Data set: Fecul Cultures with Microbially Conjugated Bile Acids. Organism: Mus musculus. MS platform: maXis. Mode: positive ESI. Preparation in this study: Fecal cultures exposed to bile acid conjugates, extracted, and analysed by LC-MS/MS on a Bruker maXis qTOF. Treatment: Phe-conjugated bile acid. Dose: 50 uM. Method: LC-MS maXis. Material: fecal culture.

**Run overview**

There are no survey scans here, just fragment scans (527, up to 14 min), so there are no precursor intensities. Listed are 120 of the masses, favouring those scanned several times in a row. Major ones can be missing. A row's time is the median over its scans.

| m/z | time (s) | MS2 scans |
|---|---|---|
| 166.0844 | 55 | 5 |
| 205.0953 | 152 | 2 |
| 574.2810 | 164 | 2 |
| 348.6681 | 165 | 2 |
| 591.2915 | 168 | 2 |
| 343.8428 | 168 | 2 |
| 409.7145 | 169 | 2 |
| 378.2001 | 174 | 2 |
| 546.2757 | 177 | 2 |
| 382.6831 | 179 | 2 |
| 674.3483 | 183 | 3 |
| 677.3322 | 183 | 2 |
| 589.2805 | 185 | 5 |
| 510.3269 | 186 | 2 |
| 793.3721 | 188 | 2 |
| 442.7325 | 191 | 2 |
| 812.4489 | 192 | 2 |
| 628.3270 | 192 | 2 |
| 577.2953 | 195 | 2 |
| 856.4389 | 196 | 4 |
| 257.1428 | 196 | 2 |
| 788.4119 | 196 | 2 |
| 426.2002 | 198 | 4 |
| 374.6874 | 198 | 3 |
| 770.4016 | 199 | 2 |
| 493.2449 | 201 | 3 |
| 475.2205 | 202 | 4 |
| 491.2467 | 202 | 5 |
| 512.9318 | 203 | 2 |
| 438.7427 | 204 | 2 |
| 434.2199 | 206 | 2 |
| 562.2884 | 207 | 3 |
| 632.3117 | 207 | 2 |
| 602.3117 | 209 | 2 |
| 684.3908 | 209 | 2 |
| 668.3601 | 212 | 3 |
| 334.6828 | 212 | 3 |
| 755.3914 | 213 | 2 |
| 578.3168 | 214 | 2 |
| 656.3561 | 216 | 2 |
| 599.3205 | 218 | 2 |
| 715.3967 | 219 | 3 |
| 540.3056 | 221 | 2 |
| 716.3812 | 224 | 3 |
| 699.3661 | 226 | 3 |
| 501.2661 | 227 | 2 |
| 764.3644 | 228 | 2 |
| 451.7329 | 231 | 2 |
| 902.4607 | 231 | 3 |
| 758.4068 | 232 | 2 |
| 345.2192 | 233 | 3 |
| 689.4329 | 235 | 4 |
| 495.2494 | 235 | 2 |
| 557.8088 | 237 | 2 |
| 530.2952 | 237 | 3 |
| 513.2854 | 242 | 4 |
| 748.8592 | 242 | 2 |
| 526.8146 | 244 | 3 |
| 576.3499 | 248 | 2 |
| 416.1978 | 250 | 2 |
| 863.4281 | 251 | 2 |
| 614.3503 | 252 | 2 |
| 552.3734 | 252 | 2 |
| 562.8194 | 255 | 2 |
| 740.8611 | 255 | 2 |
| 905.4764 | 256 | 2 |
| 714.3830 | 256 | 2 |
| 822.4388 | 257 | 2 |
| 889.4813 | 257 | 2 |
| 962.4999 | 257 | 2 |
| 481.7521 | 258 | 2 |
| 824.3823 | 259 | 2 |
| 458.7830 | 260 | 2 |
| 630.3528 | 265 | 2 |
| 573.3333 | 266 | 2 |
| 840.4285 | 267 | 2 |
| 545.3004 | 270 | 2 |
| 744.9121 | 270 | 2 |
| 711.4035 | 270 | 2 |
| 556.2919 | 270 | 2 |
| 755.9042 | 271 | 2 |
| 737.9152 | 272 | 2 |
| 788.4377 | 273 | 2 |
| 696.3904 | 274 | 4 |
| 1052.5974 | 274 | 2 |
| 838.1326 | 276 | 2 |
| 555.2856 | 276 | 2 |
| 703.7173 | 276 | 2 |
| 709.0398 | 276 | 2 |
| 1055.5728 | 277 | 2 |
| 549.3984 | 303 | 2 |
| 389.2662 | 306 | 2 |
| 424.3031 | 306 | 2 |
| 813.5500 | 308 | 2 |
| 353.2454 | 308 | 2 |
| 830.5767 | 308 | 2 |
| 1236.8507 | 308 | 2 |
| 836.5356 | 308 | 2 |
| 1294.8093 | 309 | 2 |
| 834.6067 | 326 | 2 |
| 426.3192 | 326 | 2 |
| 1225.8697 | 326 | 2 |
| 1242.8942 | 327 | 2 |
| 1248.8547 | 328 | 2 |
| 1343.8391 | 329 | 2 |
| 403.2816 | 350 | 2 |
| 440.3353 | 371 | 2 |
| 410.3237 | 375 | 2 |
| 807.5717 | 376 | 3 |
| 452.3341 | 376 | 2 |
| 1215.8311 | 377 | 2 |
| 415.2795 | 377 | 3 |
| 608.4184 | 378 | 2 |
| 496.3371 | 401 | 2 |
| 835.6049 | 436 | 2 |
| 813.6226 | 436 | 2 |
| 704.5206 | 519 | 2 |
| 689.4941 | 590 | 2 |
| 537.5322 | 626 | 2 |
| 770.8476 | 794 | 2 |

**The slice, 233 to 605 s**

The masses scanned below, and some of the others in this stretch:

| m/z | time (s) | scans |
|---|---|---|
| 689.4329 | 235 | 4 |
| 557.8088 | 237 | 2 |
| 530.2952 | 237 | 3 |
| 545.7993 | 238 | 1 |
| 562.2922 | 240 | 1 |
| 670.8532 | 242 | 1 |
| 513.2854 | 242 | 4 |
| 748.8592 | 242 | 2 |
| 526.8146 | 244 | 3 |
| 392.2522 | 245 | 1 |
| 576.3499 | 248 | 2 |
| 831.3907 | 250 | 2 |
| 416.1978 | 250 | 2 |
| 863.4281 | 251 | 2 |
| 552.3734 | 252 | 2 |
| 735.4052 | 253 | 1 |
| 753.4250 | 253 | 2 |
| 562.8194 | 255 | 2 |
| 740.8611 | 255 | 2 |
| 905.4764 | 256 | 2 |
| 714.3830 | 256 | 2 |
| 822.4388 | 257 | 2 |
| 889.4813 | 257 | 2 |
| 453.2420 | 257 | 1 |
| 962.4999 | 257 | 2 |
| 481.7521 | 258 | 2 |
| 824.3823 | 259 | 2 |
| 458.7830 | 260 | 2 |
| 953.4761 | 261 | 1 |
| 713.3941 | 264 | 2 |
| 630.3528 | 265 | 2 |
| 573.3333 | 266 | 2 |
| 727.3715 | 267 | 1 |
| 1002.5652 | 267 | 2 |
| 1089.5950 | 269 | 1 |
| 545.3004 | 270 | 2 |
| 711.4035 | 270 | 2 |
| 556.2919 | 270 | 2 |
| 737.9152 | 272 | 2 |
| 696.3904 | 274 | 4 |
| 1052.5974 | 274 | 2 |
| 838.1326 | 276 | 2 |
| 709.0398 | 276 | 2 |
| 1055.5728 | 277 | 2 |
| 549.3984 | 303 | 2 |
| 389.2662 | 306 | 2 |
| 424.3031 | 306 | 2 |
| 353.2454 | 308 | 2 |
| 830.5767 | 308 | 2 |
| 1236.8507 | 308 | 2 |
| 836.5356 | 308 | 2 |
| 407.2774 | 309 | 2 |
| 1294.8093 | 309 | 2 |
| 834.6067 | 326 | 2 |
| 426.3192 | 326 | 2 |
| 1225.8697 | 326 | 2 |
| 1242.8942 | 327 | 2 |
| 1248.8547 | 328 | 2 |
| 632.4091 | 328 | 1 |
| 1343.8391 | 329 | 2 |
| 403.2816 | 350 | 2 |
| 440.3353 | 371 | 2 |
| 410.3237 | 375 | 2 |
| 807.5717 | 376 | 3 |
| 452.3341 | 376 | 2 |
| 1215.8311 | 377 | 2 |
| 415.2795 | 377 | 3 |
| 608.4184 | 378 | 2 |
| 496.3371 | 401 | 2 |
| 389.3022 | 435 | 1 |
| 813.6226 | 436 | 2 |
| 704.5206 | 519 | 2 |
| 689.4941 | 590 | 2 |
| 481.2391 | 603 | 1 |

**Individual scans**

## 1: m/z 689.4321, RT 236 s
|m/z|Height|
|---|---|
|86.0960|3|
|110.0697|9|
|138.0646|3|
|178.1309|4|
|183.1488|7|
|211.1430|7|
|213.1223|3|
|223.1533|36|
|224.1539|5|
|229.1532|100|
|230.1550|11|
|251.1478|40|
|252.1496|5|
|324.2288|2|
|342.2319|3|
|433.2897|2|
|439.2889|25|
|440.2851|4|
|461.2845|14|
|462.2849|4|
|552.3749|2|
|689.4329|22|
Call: [M+H]+ of C34H56N8O7; a weak lead is CC(C)CC(NC(=O)C1CCCN1C(=O)C(CC(C)C)NC(=O)C1CCCN1C(=O)C(CC(C)C)NC(=O)C(N)Cc1cnc[nH]1)C(=O)O or something close to it. Estimated probability 0.51.
Assigned peaks: m/z 689.4329 precursor; m/z 229.1532 C11H21N2O3+; m/z 211.1430 C11H19N2O2+; m/z 183.1488 C10H19N2O+; m/z 178.1309 C10H16N3+; m/z 110.0697 C5H8N3+
Chance of each structure for C34H56N8O7 [M+H]+: 31% CC(C)CC(NC(=O)C1CCCN1C(=O)C(CC(C)C)NC(=O)C1CCCN1C(=O)C(CC(C)C)NC(=O)C(N)Cc1cnc[nH]1)C(=O)O; 4% CC(C)CC(N)C(=O)NC(Cc1cnc[nH]1)C(=O)NC(CC(C)C)C(=O)N1CCCC1C(=O)NC(CC(C)C)C(=O)N1CCCC1C(=O)O; 65% not listed

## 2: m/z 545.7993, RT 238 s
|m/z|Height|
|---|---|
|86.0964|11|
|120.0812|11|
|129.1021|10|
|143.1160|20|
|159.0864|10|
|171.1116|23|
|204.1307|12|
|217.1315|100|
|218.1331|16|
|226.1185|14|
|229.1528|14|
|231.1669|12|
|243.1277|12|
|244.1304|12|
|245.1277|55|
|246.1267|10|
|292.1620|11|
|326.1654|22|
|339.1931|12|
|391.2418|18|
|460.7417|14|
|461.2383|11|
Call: Fragments with one fitting formula: 86.0964 C5H12N+. Formula: undetermined. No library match.

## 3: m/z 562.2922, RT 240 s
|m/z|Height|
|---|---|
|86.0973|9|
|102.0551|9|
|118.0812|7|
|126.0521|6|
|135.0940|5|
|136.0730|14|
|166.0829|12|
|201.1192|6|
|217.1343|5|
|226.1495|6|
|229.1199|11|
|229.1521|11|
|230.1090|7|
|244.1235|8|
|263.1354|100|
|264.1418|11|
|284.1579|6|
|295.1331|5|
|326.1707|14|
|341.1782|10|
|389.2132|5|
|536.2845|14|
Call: Fragments with one fitting formula: 102.0551 C4H8NO2+, 86.0973 C5H12N+. Formula: undetermined. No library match.

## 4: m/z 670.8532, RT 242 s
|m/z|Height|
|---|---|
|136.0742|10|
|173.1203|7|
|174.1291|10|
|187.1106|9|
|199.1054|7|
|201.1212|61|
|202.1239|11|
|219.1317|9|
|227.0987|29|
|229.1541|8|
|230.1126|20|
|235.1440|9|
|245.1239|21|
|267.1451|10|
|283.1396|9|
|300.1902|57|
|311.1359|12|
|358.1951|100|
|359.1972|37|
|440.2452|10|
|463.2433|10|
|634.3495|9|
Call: Formula: undetermined. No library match.

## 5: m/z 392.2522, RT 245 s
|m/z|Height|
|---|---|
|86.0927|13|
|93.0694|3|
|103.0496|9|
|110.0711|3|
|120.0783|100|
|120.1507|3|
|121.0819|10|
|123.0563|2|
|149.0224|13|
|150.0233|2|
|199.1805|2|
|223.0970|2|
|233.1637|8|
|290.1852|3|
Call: [M+H]+ of C21H33N3O4; a weak lead is Phe-Leu-Ile, CCC(C)C(NC(=O)C(CC(C)C)NC(=O)C(N)Cc1ccccc1)C(=O)O or something close to it. Estimated probability 0.52.
Assigned peaks: m/z 233.1637 C14H21N2O+; m/z 149.0224 C8H5O3+; m/z 120.0783 C8H10N+; m/z 103.0496 C3H7N2O2+

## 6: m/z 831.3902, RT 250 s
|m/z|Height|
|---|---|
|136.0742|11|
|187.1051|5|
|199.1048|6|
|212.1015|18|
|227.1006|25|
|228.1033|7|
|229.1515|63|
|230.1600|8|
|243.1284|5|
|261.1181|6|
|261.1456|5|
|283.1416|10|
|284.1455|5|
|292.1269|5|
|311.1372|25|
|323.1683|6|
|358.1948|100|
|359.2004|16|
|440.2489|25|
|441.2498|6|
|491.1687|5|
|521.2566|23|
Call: Ion formula probably C43H55N6O11+. Estimated probability 0.56.
Assigned peaks: m/z 311.1372 C18H19N2O3+; m/z 292.1269 C14H18N3O4+; m/z 283.1416 C17H19N2O2+; m/z 261.1181 C9H17N4O5+; m/z 243.1284 C6H19N4O6+; m/z 230.1600 C9H20N5O2+; m/z 212.1015 C9H14N3O3+; m/z 187.1051 C8H15N2O3+; m/z 136.0742 C8H10NO+

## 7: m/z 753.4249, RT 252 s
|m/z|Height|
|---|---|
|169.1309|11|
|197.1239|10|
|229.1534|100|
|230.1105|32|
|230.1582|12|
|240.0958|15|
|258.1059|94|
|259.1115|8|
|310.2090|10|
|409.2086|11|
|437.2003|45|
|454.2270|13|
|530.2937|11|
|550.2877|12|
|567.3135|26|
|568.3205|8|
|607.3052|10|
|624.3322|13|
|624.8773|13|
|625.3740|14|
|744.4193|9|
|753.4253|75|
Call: Formula: undetermined. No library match.

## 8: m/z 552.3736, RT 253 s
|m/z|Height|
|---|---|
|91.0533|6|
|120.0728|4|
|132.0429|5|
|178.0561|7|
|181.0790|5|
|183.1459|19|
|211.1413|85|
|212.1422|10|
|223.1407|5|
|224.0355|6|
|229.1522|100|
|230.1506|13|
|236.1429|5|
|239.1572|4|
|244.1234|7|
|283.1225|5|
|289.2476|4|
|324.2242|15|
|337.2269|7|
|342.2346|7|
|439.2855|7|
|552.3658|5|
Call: Likely formula C28H49N5O6 ([M+H]+, ion C28H50N5O6+). Estimated probability 0.76.
Assigned peaks: m/z 552.3658 precursor; m/z 439.2855 C22H39N4O5+; m/z 283.1225 C20H15N2+; m/z 244.1234 C5H18N5O6+; m/z 239.1572 C9H23N2O5+; m/z 236.1429 C17H18N+; m/z 229.1522 C11H21N2O3+; m/z 211.1413 C11H19N2O2+; m/z 132.0429 C8H6NO+; m/z 91.0533 C7H7+
Chance of each structure for C28H49N5O6 [M+H]+: 15% CC(C)CC(N)C(=O)N1CCCC1C(=O)NC(CC(C)C)C(=O)N1CCCC1C(=O)NC(CC(C)C)C(=O)O; 3% CCC(C)C(N)C(=O)N1CCCC1C(=O)NC(C(=O)N1CCCC1C(=O)NC(C(=O)O)C(C)CC)C(C)CC (in silico); 82% not listed

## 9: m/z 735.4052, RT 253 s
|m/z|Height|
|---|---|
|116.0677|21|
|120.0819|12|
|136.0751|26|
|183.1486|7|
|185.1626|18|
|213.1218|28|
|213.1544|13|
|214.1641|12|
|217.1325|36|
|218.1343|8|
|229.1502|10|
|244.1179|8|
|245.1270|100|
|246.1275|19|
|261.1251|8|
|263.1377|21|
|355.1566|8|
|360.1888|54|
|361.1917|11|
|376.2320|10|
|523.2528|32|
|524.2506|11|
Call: [M+H]+ of C39H54N6O8; a weak lead is CC(C)CC(N)C(=O)NC(C(=O)NC(Cc1ccc(O)cc1)C(=O)N1CCCC1C(=O)NC(Cc1ccccc1)C(=O)N1CCCC1C(=O)O)C(C)C or something close to it. Estimated probability 0.52.
Assigned peaks: m/z 523.2528 C28H35N4O6+; m/z 360.1888 C19H26N3O4+; m/z 263.1377 C14H19N2O3+; m/z 261.1251 C19H17O+; m/z 245.1270 C14H17N2O2+; m/z 217.1325 C13H17N2O+; m/z 214.1641 C9H20N5O+; m/z 213.1218 C10H17N2O3+; m/z 185.1626 C10H21N2O+; m/z 183.1486 C10H19N2O+; m/z 136.0751 C8H10NO+
Chance of each structure for C39H54N6O8 [M+H]+: 38% CC(C)CC(N)C(=O)NC(C(=O)NC(Cc1ccc(O)cc1)C(=O)N1CCCC1C(=O)NC(Cc1ccccc1)C(=O)N1CCCC1C(=O)O)C(C)C; 3% CCC(C)C(NC(=O)C(N)C(C)C)C(=O)NC(Cc1ccc(O)cc1)C(=O)N1CCCC1C(=O)NC(Cc1ccccc1)C(=O)N1CCCC1C(=O)O (in silico); 59% not listed

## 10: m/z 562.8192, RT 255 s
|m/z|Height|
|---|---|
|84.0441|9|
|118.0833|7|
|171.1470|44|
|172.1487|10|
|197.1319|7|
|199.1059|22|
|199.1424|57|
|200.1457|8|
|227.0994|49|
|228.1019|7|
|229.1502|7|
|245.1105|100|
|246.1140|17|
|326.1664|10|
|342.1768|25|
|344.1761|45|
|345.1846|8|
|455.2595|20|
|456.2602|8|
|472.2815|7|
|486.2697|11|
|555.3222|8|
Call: Fragments with one fitting formula: 84.0441 C4H6NO+. Formula: undetermined. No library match.

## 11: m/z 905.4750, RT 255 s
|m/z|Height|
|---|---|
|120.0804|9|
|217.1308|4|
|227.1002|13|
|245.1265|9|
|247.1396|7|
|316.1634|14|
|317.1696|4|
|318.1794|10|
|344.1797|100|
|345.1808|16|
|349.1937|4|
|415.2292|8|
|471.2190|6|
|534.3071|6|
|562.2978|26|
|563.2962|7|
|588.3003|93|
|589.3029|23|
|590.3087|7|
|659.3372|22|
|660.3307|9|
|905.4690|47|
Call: [M+H]+ of C46H64N8O11; a weak lead is CC(NC(=O)C(NC(=O)C(N)Cc1ccccc1)C(C)C)C(=O)N1CCCC1C(=O)NC(Cc1ccccc1)C(=O)N1CCCC1C(=O)NC(CCC(=O)O)C(=O)NC(C(=O)O)C(C)C or something close to it. Estimated probability 0.65. Likely class: Carboxylic acids and derivatives.
Assigned peaks: m/z 905.4690 precursor; m/z 318.1794 C17H24N3O3+; m/z 316.1634 C17H22N3O3+; m/z 245.1265 C14H17N2O2+; m/z 217.1308 C13H17N2O+; m/z 120.0804 C8H10N+

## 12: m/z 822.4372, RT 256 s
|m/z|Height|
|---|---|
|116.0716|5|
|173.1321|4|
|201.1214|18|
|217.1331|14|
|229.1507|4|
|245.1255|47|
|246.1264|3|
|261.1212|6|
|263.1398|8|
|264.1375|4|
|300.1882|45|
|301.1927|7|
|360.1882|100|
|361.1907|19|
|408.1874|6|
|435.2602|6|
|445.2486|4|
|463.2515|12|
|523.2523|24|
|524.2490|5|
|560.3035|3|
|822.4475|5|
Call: Likely formula C42H59N7O10 ([M+H]+, ion C42H60N7O10+). Estimated probability 0.88.
Assigned peaks: m/z 263.1398 C19H19O+; m/z 261.1212 C14H17N2O3+; m/z 245.1255 C14H17N2O2+; m/z 217.1331 C13H17N2O+; m/z 201.1214 C9H17N2O3+
Chance of each structure for C42H59N7O10 [M+H]+: 11% CC(C)CC(NC(=O)C(N)CO)C(=O)NC(C(=O)NC(Cc1ccc(O)cc1)C(=O)N1CCCC1C(=O)NC(Cc1ccccc1)C(=O)N1CCCC1C(=O)O)C(C)C (in silico); 4% CCC(C)C(NC(=O)C(N)CO)C(=O)NC(C(=O)NC(Cc1ccc(O)cc1)C(=O)N1CCCC1C(=O)NC(Cc1ccccc1)C(=O)N1CCCC1C(=O)O)C(C)C (in silico); 85% not listed

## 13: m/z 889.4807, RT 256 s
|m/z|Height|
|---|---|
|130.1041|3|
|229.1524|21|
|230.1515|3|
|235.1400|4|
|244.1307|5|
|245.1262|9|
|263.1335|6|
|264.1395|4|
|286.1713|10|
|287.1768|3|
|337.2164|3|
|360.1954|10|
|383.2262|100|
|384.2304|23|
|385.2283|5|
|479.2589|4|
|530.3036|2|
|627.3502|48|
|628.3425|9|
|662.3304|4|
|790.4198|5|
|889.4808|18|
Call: [M+H]+ of C46H64N8O10; a weak lead is CCC(C)C(NC(=O)C1CCCN1C(=O)CNC(=O)C1CCCN1C(=O)C(Cc1ccccc1)NC(=O)C1CCCN1C(=O)C(Cc1ccc(O)cc1)NC(=O)C(N)C(C)C)C(=O)O or something close to it. Estimated probability 0.51.
Chance of each structure for C46H64N8O10 [M+H]+: 38% CCC(C)C(NC(=O)C1CCCN1C(=O)CNC(=O)C1CCCN1C(=O)C(Cc1ccccc1)NC(=O)C1CCCN1C(=O)C(Cc1ccc(O)cc1)NC(=O)C(N)C(C)C)C(=O)O; 62% not listed

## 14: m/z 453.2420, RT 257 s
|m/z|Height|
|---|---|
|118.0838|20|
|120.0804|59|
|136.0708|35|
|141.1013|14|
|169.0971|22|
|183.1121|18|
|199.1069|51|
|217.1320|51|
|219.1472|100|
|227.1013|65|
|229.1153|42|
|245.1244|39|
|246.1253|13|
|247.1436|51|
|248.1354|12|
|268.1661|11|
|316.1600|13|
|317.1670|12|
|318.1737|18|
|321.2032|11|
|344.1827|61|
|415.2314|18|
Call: Fragments with one fitting formula: 120.0804 C8H10N+, 118.0838 C5H12NO2+. Formula: undetermined. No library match.

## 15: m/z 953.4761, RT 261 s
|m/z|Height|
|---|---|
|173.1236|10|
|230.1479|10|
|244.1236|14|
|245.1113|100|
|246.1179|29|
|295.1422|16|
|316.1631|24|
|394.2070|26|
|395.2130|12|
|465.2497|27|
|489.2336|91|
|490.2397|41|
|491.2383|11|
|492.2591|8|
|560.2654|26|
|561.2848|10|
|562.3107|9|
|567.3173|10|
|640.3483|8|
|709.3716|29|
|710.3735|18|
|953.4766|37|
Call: Ion formula probably C50H65N8O11+. Estimated probability 0.66.
Assigned peaks: m/z 953.4766 precursor; m/z 316.1631 C17H22N3O3+; m/z 246.1179 C8H16N5O4+; m/z 244.1236 C5H18N5O6+; m/z 230.1479 C10H20N3O3+
Chance of each structure for C50H64N8O11 [M+H]+: 12% CC(NC(=O)C(NC(=O)C(Cc1ccccc1)NC(=O)C(N)Cc1ccccc1)C(C)C)C(=O)N1CCCC1C(=O)NC(Cc1ccccc1)C(=O)N1CCCC1C(=O)NC(CCC(=O)O)C(=O)O (in silico); 88% not listed

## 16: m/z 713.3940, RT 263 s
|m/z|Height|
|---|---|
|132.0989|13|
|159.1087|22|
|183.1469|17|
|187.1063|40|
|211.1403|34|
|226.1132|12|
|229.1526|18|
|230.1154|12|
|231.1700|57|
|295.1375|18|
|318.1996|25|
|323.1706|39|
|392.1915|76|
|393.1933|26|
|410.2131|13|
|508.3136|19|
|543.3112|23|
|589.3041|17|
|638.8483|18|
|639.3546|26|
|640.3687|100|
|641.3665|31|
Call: Formula: undetermined. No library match.

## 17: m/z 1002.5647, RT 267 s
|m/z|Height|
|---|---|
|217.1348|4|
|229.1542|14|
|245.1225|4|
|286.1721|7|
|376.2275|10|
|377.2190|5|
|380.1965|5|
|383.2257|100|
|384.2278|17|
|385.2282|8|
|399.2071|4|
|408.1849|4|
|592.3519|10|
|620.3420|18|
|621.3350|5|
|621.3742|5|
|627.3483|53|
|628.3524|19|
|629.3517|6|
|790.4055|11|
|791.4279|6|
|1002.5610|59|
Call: Likely formula C52H75N9O11 ([M+H]+, ion C52H76N9O11+). Estimated probability 0.85.
Assigned peaks: m/z 1002.5610 precursor; m/z 229.1542 C11H21N2O3+

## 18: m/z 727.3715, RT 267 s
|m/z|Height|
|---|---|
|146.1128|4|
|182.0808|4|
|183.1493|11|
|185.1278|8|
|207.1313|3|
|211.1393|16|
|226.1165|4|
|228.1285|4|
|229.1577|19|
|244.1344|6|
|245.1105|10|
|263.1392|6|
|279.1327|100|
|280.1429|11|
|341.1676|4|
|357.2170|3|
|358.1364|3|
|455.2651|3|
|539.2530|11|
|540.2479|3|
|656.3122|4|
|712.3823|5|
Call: Formula: undetermined. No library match.

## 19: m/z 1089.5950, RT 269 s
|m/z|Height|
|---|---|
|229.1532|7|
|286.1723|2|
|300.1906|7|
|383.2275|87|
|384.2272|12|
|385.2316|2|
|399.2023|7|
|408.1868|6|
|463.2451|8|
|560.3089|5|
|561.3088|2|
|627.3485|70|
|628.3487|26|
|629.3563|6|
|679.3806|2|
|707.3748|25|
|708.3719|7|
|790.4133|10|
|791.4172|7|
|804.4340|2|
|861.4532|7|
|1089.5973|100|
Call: [M+H]+ of C55H80N10O13; a weak lead is CCC(C)C(NC(=O)C1CCCN1C(=O)CNC(=O)C1CCCN1C(=O)C(Cc1ccccc1)NC(=O)C1CCCN1C(=O)C(Cc1ccc(O)cc1)NC(=O)C(NC(=O)C(CC(C)C)NC(=O)C(N)CO)C(C)C)C(=O)O or something close to it. Estimated probability 0.50. Likely class: Polypeptides.
Assigned peaks: m/z 1089.5973 precursor; m/z 229.1532 C11H21N2O3+

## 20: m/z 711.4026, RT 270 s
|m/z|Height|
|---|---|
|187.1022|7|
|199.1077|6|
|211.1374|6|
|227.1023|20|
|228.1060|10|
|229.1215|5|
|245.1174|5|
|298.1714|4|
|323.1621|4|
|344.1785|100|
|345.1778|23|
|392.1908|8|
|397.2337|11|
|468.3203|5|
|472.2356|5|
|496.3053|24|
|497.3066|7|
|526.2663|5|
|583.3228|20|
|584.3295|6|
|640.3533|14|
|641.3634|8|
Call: Formula: undetermined. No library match.

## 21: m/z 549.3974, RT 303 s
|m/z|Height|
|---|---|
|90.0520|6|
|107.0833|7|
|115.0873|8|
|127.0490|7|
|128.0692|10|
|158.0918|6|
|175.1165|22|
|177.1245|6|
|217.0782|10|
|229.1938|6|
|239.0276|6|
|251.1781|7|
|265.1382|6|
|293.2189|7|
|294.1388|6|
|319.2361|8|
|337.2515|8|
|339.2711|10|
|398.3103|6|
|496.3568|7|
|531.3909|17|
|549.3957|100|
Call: [M+H]+ of C30H52N4O5; probably Arg-UDCA, CC(CCC(=O)NC(CCCNC(=N)N)C(=O)O)C1CCC2C3C(O)CC4CC(O)CCC4(C)C3CCC12C or a near isomer. A better scan would help confirm this. Estimated probability 0.78.
Assigned peaks: m/z 549.3957 precursor; m/z 531.3909 C30H51N4O4+ loss of H2O; m/z 339.2711 C18H35N4O2+; m/z 319.2361 C19H31N2O2+; m/z 293.2189 C17H29N2O2+; m/z 251.1781 C19H23+; m/z 229.1938 C17H25+; m/z 217.0782 C8H13N2O5+; m/z 175.1165 C6H15N4O2+; m/z 158.0918 C6H12N3O2+; m/z 128.0692 C6H10NO2+; m/z 127.0490 C5H7N2O2+; m/z 107.0833 C8H11+
Chance of each structure for C30H52N4O5 [M+H]+: 9% Arg-UDCA, CC(CCC(=O)NC(CCCNC(=N)N)C(=O)O)C1CCC2C3C(O)CC4CC(O)CCC4(C)C3CCC12C; 4% Arg-DCA, CC(CCC(=O)NC(CCCNC(=N)N)C(=O)O)C1CCC2C3CCC4CC(O)CCC4(C)C3CC(O)C12C; 87% not listed

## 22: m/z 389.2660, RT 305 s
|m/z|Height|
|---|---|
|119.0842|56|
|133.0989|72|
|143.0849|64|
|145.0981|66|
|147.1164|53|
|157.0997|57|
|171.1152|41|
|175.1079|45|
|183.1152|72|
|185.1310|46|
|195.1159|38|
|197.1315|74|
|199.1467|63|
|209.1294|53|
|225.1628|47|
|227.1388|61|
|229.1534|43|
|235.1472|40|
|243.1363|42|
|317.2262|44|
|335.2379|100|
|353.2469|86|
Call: Composition C24H37O4+; not identified further. Estimated probability 1.00. Likely class: Steroids and steroid derivatives.
Assigned peaks: m/z 353.2469 C24H33O2+ loss of 2 H2O; m/z 317.2262 C24H29+; m/z 243.1363 C16H19O2+; m/z 225.1628 C17H21+; m/z 209.1294 C16H17+; m/z 199.1467 C15H19+; m/z 197.1315 C15H17+; m/z 195.1159 C15H15+; m/z 185.1310 C14H17+; m/z 183.1152 C14H15+; m/z 171.1152 C13H15+; m/z 157.0997 C12H13+; m/z 147.1164 C11H15+; m/z 143.0849 C11H11+; m/z 133.0989 C10H13+; m/z 119.0842 C9H11+

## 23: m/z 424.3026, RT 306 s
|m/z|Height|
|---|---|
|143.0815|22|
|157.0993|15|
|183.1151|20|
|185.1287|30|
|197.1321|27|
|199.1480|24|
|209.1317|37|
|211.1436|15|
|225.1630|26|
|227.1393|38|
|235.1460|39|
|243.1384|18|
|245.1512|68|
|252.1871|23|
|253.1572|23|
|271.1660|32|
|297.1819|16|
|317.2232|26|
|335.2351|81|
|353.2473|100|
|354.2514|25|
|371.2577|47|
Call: Likely formula C24H38O5 ([M+NH4]+, ion C24H42NO5+). Estimated probability 0.87. Likely class: Steroids and steroid derivatives.
Assigned peaks: m/z 371.2577 C24H35O3+ loss of 2 H2O + NH3; m/z 353.2473 C24H33O2+; m/z 335.2351 C24H31O+; m/z 227.1393 C16H19O+; m/z 225.1630 C17H21+; m/z 209.1317 C16H17+; m/z 199.1480 C15H19+; m/z 197.1321 C15H17+; m/z 183.1151 C14H15+; m/z 157.0993 C12H13+
Chance of each structure for C24H38O5 [M+NH4]+: 28% 7-Ketodeoxycholic acid, CC(CCC(=O)O)C1CCC2C3C(=O)CC4CC(O)CCC4(C)C3CC(O)C12C; 8% 3-alpha-7-beta-12-keto, CC(CCC(=O)O)C1CCC2C3C(O)CC4CC(O)CCC4(C)C3CC(=O)C12C; 6% 3beta,7alpha,12alpha-Trihydroxychol-5-en-24-oic Acid, CC(CCC(=O)O)C1CCC2C3C(O)C=C4CC(O)CCC4(C)C3CC(O)C12C; 58% not listed

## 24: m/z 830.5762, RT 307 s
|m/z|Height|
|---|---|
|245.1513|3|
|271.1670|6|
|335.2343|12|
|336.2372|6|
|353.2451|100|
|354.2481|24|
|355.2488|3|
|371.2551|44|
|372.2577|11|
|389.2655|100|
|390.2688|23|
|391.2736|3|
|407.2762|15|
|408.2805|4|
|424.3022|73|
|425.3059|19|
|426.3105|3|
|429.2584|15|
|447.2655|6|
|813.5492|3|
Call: Appears at about the same time as scan 23, and together they fit one molecule, C24H38O5, as [M+NH4]+ there and [2M+NH4]+ here. [2M+NH4]+ of C24H38O5, probably 3-alpha-7-beta-12-keto, CC(CCC(=O)O)C1CCC2C3C(O)CC4CC(O)CCC4(C)C3CC(=O)C12C. Another ion of the same compound would help confirm this. Estimated probability 0.75.
Assigned peaks: m/z 447.2655 C33H35O+; m/z 424.3022 C24H42NO5+; m/z 407.2762 C24H39O5+; m/z 389.2655 C24H37O4+; m/z 371.2551 C24H35O3+; m/z 353.2451 C24H33O2+; m/z 335.2343 C24H31O+; m/z 271.1670 C18H23O2+

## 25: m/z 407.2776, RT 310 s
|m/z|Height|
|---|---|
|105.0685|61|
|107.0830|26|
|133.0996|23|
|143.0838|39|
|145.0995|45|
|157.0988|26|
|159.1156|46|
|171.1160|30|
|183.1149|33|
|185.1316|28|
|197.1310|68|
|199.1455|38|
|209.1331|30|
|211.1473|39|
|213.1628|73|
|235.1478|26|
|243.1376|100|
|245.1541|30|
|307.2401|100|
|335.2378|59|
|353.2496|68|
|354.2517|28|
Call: Elutes with scan 24, and the two masses fit one molecule, C24H38O5, as [2M+NH4]+ there and [M+H]+ here. [M+H]+ of C24H38O5. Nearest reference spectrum 3-alpha-7-beta-12-keto, CC(CCC(=O)O)C1CCC2C3C(O)CC4CC(O)CCC4(C)C3CC(=O)C12C; the fit is partial, so an isomer is as likely.
Assigned peaks: m/z 307.2401 C23H31+; m/z 213.1628 C16H21+; m/z 211.1473 C16H19+; m/z 199.1455 C15H19+; m/z 197.1310 C15H17+; m/z 185.1316 C14H17+; m/z 183.1149 C14H15+; m/z 171.1160 C13H15+; m/z 159.1156 C12H15+; m/z 157.0988 C12H13+; m/z 145.0995 C11H13+; m/z 143.0838 C11H11+; m/z 133.0996 C10H13+; m/z 105.0685 C8H9+

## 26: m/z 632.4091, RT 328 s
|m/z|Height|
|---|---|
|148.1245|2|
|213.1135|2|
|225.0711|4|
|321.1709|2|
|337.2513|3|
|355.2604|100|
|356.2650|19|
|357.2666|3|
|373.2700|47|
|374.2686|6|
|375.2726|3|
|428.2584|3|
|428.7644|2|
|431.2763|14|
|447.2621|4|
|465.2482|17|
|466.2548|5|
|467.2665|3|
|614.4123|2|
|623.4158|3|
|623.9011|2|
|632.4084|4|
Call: Tentative formulas, best first: C36H58NO8+, score 0.09. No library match.

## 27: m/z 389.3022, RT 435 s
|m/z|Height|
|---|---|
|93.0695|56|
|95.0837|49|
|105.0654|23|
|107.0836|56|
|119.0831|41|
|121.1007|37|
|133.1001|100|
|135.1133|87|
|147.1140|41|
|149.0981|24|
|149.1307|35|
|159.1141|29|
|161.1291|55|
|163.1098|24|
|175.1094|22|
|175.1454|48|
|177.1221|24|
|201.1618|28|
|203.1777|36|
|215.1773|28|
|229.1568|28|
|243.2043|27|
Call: Composition C25H41O3+; not identified further. A better scan would help confirm this. Estimated probability 0.98.
Assigned peaks: m/z 229.1568 C16H21O+; m/z 215.1773 C16H23+; m/z 203.1777 C15H23+; m/z 201.1618 C15H21+; m/z 175.1454 C13H19+; m/z 175.1094 C12H15O+; m/z 163.1098 C11H15O+; m/z 159.1141 C12H15+; m/z 149.1307 C11H17+; m/z 147.1140 C11H15+; m/z 133.1001 C10H13+; m/z 121.1007 C9H13+; m/z 119.0831 C9H11+; m/z 107.0836 C8H11+; m/z 95.0837 C7H11+; m/z 93.0695 C7H9+
Chance of each structure for C25H42O4 [M+H-H2O]+: 20% Methyl Deoxycholate, COC(=O)CCC(C)C1CCC2C3CCC4CC(O)CCC4(C)C3CC(O)C12C; 3% COC1CCC2(C)C(CCC3C2CC(O)C2(C)C(C(C)CCC(=O)O)CCC32)C1; 77% not listed

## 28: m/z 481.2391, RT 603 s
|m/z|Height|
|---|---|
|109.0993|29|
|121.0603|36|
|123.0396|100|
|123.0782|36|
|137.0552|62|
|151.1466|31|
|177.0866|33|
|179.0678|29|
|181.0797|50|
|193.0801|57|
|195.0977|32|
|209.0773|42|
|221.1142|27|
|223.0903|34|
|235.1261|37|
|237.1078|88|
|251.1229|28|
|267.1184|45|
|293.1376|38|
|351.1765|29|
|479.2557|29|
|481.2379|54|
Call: Likely formula C23H38O9 ([M+Na]+, ion C23H38NaO9+). Estimated probability 0.75.
Assigned peaks: m/z 481.2379 precursor; m/z 293.1376 C16H21O5+; m/z 251.1229 C12H20NaO4+; m/z 223.0903 C10H16NaO4+; m/z 195.0977 C9H16NaO3+; m/z 193.0801 C9H14NaO3+; m/z 177.0866 C9H14NaO2+; m/z 151.1466 C11H19+; m/z 137.0552 C6H10NaO2+; m/z 123.0396 C5H8NaO2+; m/z 121.0603 C6H10NaO+

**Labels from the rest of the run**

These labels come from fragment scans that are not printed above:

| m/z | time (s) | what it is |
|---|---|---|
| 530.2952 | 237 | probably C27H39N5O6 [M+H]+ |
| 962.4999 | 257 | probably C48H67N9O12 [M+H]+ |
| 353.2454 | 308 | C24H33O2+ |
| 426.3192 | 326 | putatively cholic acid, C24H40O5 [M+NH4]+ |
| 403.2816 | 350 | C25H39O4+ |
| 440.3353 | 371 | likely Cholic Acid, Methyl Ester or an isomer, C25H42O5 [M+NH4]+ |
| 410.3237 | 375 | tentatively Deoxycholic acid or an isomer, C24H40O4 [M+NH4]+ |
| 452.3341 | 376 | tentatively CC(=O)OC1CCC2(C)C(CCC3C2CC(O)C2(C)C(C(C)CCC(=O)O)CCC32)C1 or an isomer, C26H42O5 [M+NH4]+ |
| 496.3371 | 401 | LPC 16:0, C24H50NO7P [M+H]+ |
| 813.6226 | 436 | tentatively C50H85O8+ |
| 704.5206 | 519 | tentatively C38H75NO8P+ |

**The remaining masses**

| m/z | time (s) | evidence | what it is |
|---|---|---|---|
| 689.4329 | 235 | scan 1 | tentatively CC(C)CC(NC(=O)C1CCCN1C(=O)C(CC(C)C)NC(=O)C1CCCN1C(=O)C(CC(C)C)NC(=O)C(N)Cc1cnc[nH]1)C(=O)O or an isomer, C34H56N8O7 [M+H]+ |
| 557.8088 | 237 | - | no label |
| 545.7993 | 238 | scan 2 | no label |
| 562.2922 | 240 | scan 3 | no label |
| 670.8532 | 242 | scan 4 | no label |
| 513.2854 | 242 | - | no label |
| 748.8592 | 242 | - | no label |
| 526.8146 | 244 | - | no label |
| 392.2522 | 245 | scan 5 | tentatively Phe-Leu-Ile or an isomer, C21H33N3O4 [M+H]+ |
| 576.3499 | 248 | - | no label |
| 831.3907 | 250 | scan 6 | tentatively C43H55N6O11+ |
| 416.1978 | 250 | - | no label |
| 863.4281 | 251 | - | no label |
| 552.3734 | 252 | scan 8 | probably C28H49N5O6 [M+H]+ |
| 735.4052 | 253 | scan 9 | tentatively CC(C)CC(N)C(=O)NC(C(=O)NC(Cc1ccc(O)cc1)C(=O)N1CCCC1C(=O)NC(Cc1ccccc1)C(=O)N1CCCC1C(=O)O)C(C)C or an isomer, C39H54N6O8 [M+H]+ |
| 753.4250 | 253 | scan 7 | no label |
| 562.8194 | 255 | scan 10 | no label |
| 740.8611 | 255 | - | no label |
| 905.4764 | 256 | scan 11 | tentatively CC(NC(=O)C(NC(=O)C(N)Cc1ccccc1)C(C)C)C(=O)N1CCCC1C(=O)NC(Cc1ccccc1)C(=O)N1CCCC1C(=O)NC(CCC(=O)O)C(=O)NC(C(=O)O)C(C)C or an isomer, C46H64N8O11 [M+H]+ |
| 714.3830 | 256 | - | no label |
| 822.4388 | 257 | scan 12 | probably C42H59N7O10 [M+H]+ |
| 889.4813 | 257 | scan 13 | tentatively CCC(C)C(NC(=O)C1CCCN1C(=O)CNC(=O)C1CCCN1C(=O)C(Cc1ccccc1)NC(=O)C1CCCN1C(=O)C(Cc1ccc(O)cc1)NC(=O)C(N)C(C)C)C(=O)O or an isomer, C46H64N8O10 [M+H]+ |
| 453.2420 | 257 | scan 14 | no label |
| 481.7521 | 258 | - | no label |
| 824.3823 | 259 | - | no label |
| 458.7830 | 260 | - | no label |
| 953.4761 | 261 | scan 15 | tentatively C50H65N8O11+ |
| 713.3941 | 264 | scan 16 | no label |
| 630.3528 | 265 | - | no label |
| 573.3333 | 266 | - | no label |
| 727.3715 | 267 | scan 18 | no label |
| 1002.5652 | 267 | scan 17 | probably C52H75N9O11 [M+H]+ |
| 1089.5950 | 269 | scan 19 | tentatively CCC(C)C(NC(=O)C1CCCN1C(=O)CNC(=O)C1CCCN1C(=O)C(Cc1ccccc1)NC(=O)C1CCCN1C(=O)C(Cc1ccc(O)cc1)NC(=O)C(NC(=O)C(CC(C)C)NC(=O)C(N)CO)C(C)C)C(=O)O or an isomer, C55H80N10O13 [M+H]+ |
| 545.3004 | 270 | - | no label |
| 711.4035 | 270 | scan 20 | no label |
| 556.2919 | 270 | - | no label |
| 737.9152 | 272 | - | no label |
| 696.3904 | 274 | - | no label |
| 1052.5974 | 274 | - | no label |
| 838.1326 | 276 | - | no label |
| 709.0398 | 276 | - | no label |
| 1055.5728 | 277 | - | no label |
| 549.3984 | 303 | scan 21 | likely Arg-UDCA or an isomer, C30H52N4O5 [M+H]+ |
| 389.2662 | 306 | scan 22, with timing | probably [M+H-H2O]+ of the molecule that gives 830.5767 (likely 3-alpha-7-beta-12-keto) |
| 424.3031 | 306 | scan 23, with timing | probably [M+NH4]+ of the molecule that gives 830.5767 (likely 3-alpha-7-beta-12-keto) |
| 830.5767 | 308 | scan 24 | likely 3-alpha-7-beta-12-keto, C24H38O5 [2M+NH4]+ |
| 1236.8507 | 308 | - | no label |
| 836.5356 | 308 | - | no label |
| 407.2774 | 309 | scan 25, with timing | probably [M+H]+ of the molecule that gives 830.5767 (likely 3-alpha-7-beta-12-keto) |
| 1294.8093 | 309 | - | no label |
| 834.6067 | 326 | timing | probably [2M+NH4]+ of the molecule that gives 426.3192 (putatively cholic acid) |
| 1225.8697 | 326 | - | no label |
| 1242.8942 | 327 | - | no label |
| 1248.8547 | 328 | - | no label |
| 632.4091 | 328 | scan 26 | no label |
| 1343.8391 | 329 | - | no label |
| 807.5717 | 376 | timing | probably [2M+Na]+ of the molecule that gives 410.3237 (tentatively Deoxycholic acid or an isomer) |
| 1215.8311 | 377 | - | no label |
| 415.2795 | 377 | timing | probably [M+Na]+ of the molecule that gives 410.3237 (tentatively Deoxycholic acid or an isomer) |
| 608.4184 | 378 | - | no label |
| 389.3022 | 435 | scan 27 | probably C25H41O3+ |
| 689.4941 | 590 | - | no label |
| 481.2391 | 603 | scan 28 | probably C23H38O9 [M+Na]+ |

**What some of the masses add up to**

- At 308 s, 4 masses probably come from one molecule, likely 3-alpha-7-beta-12-keto (C24H38O5): 830.5767 [2M+NH4]+, 407.2774 [M+H]+, 424.3031 [M+NH4]+ and 389.2662 [M+H-H2O]+.
- At 326 s, 2 masses probably come from one molecule, putatively cholic acid (C24H40O5): 426.3192 [M+NH4]+ and 834.6067 [2M+NH4]+.
- At 375 s, 3 masses probably come from one molecule, tentatively Deoxycholic acid or an isomer (C24H40O4): 410.3237 [M+NH4]+, 415.2795 [M+Na]+ and 807.5717 [2M+Na]+.